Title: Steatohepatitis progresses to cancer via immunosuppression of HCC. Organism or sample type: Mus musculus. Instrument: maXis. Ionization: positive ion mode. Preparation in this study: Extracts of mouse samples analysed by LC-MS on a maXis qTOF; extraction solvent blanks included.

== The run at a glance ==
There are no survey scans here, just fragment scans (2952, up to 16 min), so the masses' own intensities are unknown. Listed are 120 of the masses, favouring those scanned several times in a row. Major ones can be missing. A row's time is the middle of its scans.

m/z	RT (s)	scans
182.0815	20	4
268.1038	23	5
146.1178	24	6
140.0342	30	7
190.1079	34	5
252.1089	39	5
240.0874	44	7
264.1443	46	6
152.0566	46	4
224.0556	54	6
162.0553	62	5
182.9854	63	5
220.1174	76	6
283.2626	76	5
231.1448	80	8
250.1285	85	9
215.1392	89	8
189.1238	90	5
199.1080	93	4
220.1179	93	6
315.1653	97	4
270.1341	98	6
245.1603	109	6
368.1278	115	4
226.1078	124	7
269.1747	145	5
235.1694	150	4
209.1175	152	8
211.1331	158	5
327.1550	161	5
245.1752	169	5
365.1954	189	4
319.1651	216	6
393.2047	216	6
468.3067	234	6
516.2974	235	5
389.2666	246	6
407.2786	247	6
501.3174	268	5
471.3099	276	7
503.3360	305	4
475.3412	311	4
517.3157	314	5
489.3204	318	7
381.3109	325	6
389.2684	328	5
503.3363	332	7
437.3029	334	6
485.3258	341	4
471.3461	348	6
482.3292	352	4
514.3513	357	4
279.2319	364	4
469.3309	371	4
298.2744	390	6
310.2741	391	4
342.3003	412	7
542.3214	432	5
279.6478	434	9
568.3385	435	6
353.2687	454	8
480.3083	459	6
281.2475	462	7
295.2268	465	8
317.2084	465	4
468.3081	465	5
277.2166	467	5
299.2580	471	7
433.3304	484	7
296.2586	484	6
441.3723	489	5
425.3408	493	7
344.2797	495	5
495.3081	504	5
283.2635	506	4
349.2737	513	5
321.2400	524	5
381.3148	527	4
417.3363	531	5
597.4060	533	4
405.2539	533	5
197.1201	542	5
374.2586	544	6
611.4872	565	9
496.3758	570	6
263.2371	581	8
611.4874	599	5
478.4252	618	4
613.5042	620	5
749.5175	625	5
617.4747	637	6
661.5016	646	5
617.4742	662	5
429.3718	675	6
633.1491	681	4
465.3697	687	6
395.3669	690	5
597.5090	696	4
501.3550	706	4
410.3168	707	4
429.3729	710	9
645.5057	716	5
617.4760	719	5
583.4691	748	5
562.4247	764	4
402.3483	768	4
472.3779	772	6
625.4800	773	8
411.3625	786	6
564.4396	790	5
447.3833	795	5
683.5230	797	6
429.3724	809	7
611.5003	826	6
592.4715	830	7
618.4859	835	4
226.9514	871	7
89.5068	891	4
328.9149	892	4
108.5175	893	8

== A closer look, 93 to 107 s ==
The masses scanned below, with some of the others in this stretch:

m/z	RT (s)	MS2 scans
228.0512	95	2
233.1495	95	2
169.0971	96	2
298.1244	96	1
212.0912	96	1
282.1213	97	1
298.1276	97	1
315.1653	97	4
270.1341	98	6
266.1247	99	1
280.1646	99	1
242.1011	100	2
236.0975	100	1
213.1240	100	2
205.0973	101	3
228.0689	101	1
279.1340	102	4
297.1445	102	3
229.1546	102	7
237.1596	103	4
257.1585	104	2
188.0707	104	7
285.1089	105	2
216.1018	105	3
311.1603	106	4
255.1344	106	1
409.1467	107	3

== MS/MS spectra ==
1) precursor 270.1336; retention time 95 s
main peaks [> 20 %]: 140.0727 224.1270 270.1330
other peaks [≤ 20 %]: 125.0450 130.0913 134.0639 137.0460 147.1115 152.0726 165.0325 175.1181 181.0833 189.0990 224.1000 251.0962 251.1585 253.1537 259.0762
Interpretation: Ion formula probably C13H20NO5+.

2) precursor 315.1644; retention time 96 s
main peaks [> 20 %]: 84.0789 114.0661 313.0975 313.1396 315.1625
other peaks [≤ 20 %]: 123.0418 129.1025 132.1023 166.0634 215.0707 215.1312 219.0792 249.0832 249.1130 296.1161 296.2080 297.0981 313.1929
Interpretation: Low-mass fragments fit 132.1023 C6H14NO2+, 129.1025 C6H13N2O+, 114.0661 C4H8N3O+. No confident formula. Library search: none.

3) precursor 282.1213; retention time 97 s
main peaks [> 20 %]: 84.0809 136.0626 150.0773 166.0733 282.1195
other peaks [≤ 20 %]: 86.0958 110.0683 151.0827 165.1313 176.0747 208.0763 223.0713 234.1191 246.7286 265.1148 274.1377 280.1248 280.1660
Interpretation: Losses from the precursor: C6H10O4 to 136.0626. Low-mass fragments fit 150.0773 C6H8N5+, 86.0958 C5H12N+, 84.0809 C5H10N+. Often a marker: 84.0809 (lysine or pipecolate immonium); isomers are possible. No confident formula. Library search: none.

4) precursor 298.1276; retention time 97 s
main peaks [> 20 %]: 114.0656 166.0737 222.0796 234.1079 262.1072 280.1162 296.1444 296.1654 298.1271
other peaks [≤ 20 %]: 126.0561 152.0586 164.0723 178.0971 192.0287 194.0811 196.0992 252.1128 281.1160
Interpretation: Ion formula probably C14H20NO6+. This scan alone may not settle the call.

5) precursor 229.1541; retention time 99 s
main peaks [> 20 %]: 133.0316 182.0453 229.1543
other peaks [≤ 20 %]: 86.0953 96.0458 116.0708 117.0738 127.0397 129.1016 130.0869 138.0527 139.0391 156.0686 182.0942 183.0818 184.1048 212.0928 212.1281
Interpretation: Ion formula C11H21N2O3+; adduct and structure open. This scan alone may not settle the call.

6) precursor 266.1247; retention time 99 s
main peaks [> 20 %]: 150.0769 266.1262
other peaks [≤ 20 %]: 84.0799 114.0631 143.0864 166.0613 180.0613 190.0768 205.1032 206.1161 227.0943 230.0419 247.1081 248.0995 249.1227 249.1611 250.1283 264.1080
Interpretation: Ion formula probably C11H16N5O3+. This scan alone may not settle the call. Estimated probability 0.79.
Peaks: 266.1262 precursor | 249.1227 C11H15N5O2+• | 166.0613 C7H8N3O2+ | 150.0769 C6H8N5+ | 84.0799 C5H10N+

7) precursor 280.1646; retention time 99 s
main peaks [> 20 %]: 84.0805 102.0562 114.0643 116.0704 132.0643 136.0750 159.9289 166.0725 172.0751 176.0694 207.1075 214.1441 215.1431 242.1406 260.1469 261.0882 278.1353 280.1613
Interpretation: Low-mass fragments fit 116.0704 C5H10NO2+, 84.0805 C5H10N+. Often a marker: 84.0805 (lysine or pipecolate immonium); isomers are possible. No confident formula. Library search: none.

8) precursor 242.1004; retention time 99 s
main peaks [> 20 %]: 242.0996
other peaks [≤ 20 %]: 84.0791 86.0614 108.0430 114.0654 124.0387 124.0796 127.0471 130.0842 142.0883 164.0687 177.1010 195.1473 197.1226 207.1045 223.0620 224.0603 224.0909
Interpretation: Ion formula C9H17NNaO5+; adduct and structure open. Another ion of the same compound would help confirm this.

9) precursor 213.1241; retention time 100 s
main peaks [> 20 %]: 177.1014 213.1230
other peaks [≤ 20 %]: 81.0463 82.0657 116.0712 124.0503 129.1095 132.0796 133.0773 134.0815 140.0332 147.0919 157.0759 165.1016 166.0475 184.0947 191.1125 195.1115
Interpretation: Ion formula probably C10H17N2O3+. This scan alone may not settle the call.

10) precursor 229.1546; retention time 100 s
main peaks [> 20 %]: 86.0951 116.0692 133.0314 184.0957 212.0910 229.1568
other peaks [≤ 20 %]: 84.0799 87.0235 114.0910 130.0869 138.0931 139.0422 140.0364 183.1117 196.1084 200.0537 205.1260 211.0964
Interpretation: Losses from the precursor: C2H7N to 184.0957. Low-mass fragments fit 114.0910 C6H12NO+, 84.0799 C5H10N+. Often a marker: 84.0799 (lysine or pipecolate immonium); isomers are possible. No confident formula. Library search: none.

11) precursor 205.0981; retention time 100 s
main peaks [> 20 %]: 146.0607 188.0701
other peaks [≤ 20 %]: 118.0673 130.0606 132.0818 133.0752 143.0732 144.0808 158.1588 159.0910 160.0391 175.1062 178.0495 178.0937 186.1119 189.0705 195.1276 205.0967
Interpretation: Ion formula probably C11H13N2O2+. This spectrum alone may not be enough to confirm it. Estimated probability 0.67.
Candidates for C11H12N2O2 [M+H]+, with the chance of each: 2-(1H-indol-3-ylmethylamino)acetic acid, O=C(O)CNCc1c[nH]c2ccccc12: 8% | Tryptophan, NC(Cc1c[nH]c2ccccc12)C(=O)O: 3% | other: 89%
Peaks: 205.0967 precursor | 188.0701 C11H10NO2+ (NH3 lost) | 160.0391 C9H6NO2+ (C2H7N lost) | 159.0910 C10H11N2+ (CH2O2 lost) | 146.0607 C9H8NO+ (C2H5NO lost) | 144.0808 C10H10N+ (CH3NO2 lost)

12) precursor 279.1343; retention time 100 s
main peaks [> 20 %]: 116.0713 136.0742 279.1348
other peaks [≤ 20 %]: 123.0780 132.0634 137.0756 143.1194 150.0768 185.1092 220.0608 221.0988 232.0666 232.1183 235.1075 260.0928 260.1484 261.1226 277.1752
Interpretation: Ion formula C14H19N2O4+; adduct and structure open. This scan alone may not settle the call.

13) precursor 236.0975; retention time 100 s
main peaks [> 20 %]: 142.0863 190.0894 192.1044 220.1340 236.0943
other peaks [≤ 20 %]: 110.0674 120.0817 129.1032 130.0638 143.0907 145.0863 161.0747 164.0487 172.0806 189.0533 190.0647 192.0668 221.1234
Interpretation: Losses from the precursor: CH2O2 + H2O to 172.0806. Low-mass fragments fit 145.0863 C7H13O3+. No confident formula. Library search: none.

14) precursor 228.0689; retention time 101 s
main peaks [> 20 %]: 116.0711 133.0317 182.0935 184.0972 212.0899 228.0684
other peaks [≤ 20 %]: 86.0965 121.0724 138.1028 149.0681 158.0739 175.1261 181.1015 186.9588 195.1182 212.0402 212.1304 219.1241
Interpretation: Low-mass fragments fit 116.0711 C5H10NO2+, 86.0965 C5H12N+. No confident formula. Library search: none.

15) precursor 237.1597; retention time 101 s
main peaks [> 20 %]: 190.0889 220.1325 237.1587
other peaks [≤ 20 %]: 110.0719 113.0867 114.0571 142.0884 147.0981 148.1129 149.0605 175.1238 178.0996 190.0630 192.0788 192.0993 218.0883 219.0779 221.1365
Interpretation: Ion formula C13H21N2O2+; adduct and structure open.

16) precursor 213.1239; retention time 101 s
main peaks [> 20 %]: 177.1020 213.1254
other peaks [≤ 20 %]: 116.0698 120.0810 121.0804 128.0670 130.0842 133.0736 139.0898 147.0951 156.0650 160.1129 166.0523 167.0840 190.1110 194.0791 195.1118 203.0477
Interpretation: Losses from the precursor: 2 H2O to 177.1020. Tentative formulas, best first: C10H17N2O3+ 0.68. The first would be C10H16N2O3 as [M+H]+. Assuming C10H17N2O3+: assigned ions: 195.1118 C10H15N2O2+, 177.1020 C10H13N2O+, 156.0650 C7H10NO3+, 120.0810 C8H10N+, 116.0698 C5H10NO2+. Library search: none.

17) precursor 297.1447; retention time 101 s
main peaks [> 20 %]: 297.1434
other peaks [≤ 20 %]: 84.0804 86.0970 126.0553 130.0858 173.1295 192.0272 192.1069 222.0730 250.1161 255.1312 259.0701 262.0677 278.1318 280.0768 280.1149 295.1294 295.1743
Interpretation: Ion formula probably C14H21N2O5+. This scan alone may not settle the call.

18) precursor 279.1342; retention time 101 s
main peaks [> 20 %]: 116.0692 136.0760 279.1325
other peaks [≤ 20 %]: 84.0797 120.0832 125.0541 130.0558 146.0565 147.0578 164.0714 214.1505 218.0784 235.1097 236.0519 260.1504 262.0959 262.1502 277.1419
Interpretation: Ion formula C14H19N2O4+; adduct and structure open. This scan alone may not settle the call.

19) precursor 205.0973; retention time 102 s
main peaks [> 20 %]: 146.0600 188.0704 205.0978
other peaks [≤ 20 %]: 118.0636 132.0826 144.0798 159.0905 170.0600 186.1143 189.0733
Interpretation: Ion formula C11H13N2O2+; adduct and structure open. This scan alone may not settle the call. Estimated probability 0.95.
Peaks: 205.0978 precursor | 188.0704 C11H10NO2+ (NH3 lost) | 170.0600 C11H8NO+ (H2O + NH3 lost) | 159.0905 C10H11N2+ (CH2O2 lost) | 146.0600 C9H8NO+ (C2H5NO lost) | 144.0798 C10H10N+ (CH3NO2 lost)

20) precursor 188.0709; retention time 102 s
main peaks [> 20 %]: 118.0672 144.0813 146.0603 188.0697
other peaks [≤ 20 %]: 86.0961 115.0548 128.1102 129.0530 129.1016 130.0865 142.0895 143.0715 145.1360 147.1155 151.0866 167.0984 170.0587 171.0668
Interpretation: Ion formula C11H10NO2+; adduct and structure open.

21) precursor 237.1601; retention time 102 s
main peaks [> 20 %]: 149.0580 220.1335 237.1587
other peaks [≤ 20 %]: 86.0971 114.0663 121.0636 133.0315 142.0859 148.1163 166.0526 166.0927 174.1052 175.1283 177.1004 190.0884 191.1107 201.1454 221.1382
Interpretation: Ion formula probably C13H21N2O2+.

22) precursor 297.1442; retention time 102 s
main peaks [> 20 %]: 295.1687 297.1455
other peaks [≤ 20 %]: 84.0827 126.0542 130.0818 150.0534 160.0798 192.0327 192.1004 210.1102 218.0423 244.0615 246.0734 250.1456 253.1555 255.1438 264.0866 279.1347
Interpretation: Ion formula probably C14H21N2O5+. This scan alone may not settle the call.

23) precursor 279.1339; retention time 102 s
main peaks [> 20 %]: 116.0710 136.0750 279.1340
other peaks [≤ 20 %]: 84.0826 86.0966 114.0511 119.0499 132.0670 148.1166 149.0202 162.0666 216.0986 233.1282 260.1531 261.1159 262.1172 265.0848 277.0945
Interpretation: Likely tyrosyl-proline, NC(Cc1ccc(O)cc1)C(=O)N1CCCC1C(=O)O or a close isomer (C14H18N2O4, [M+H]+). Estimated probability 0.75. Class: Carboxylic acids and derivatives.
Candidates for C14H18N2O4 [M+H]+, with the chance of each: tyrosyl-proline, NC(Cc1ccc(O)cc1)C(=O)N1CCCC1C(=O)O: 31% | other: 69%
Peaks: 279.1340 precursor | 233.1282 C13H17N2O2+ (CH2O2 lost) | 136.0750 C8H10NO+ | 119.0499 C8H7O+ | 116.0710 C5H10NO2+ | 86.0966 C5H12N+

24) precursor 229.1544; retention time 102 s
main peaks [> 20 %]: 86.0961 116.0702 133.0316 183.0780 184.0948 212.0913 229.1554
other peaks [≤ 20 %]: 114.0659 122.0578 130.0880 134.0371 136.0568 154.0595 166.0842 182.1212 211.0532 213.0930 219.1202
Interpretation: Ion formula C11H21N2O3+; adduct and structure open. This scan alone may not settle the call.

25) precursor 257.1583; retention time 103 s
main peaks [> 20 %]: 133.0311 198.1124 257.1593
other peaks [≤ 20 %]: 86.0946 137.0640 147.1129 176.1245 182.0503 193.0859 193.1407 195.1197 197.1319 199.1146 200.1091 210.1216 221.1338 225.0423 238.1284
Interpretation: Low-mass fragments fit 147.1129 C6H15N2O2+. No confident formula. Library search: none.

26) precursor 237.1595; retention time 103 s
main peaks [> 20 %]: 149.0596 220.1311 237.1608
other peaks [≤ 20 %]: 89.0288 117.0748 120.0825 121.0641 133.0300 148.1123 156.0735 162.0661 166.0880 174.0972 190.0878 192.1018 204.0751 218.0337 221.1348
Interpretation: C13H21N2O2+; most likely C13H20N2O2 as [M+H]+. No structure assigned.

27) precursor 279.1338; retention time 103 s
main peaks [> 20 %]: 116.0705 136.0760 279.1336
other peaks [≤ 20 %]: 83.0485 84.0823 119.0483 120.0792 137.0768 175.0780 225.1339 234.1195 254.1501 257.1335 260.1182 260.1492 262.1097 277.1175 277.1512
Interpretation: Likely tyrosyl-proline, NC(Cc1ccc(O)cc1)C(=O)N1CCCC1C(=O)O or a close isomer (C14H18N2O4, [M+H]+). Estimated probability 0.75.
Candidates for C14H18N2O4 [M+H]+, with the chance of each: tyrosyl-proline, NC(Cc1ccc(O)cc1)C(=O)N1CCCC1C(=O)O: 43% | other: 57%
Peaks: 279.1336 precursor | 136.0760 C8H10NO+ | 119.0483 C8H7O+ | 116.0705 C5H10NO2+ | 83.0485 C5H7O+

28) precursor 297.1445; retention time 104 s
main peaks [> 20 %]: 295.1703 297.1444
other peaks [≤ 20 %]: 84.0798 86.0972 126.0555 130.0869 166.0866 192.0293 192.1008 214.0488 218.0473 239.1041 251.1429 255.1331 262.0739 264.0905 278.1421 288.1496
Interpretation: Ion formula probably C14H21N2O5+. This scan alone may not settle the call.

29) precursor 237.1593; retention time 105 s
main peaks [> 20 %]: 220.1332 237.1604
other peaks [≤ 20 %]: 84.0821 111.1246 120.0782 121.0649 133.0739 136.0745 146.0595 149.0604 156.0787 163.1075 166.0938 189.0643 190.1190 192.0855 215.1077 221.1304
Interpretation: C13H21N2O2+; most likely C13H20N2O2 as [M+H]+. No structure assigned. Estimated probability 0.73.
Peaks: 237.1604 precursor | 220.1332 C13H18NO2+ (NH3 lost) | 149.0604 C9H9O2+ (C4H12N2 lost) | 121.0649 C8H9O+

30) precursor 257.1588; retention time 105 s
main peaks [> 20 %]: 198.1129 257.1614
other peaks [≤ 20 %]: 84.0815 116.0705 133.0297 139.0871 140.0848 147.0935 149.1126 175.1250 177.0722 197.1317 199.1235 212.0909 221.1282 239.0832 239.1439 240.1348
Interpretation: Low-mass fragments fit 116.0705 C5H10NO2+. No confident formula. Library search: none.

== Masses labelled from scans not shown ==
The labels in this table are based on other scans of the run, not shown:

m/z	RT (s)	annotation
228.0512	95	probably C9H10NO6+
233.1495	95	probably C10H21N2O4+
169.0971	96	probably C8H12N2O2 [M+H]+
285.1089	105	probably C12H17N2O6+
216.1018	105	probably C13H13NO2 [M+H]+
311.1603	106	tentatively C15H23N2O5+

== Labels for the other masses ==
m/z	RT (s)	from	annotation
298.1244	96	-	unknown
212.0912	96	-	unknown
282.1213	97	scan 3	unknown
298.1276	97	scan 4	tentatively C14H20NO6+
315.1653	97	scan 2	unknown
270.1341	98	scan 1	tentatively C13H20NO5+
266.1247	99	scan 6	tentatively C11H16N5O3+
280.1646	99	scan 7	unknown
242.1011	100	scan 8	probably C9H17NNaO5+
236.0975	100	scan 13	unknown
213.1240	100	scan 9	tentatively C10H17N2O3+
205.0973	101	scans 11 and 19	tentatively C11H13N2O2+
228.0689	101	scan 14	unknown
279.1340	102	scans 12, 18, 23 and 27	likely tyrosyl-proline or an isomer, C14H18N2O4 [M+H]+
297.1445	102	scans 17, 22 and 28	tentatively C14H21N2O5+
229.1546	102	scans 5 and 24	probably C11H21N2O3+
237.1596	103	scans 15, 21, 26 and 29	probably C13H20N2O2 [M+H]+
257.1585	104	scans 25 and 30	unknown
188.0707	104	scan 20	probably C11H10NO2+
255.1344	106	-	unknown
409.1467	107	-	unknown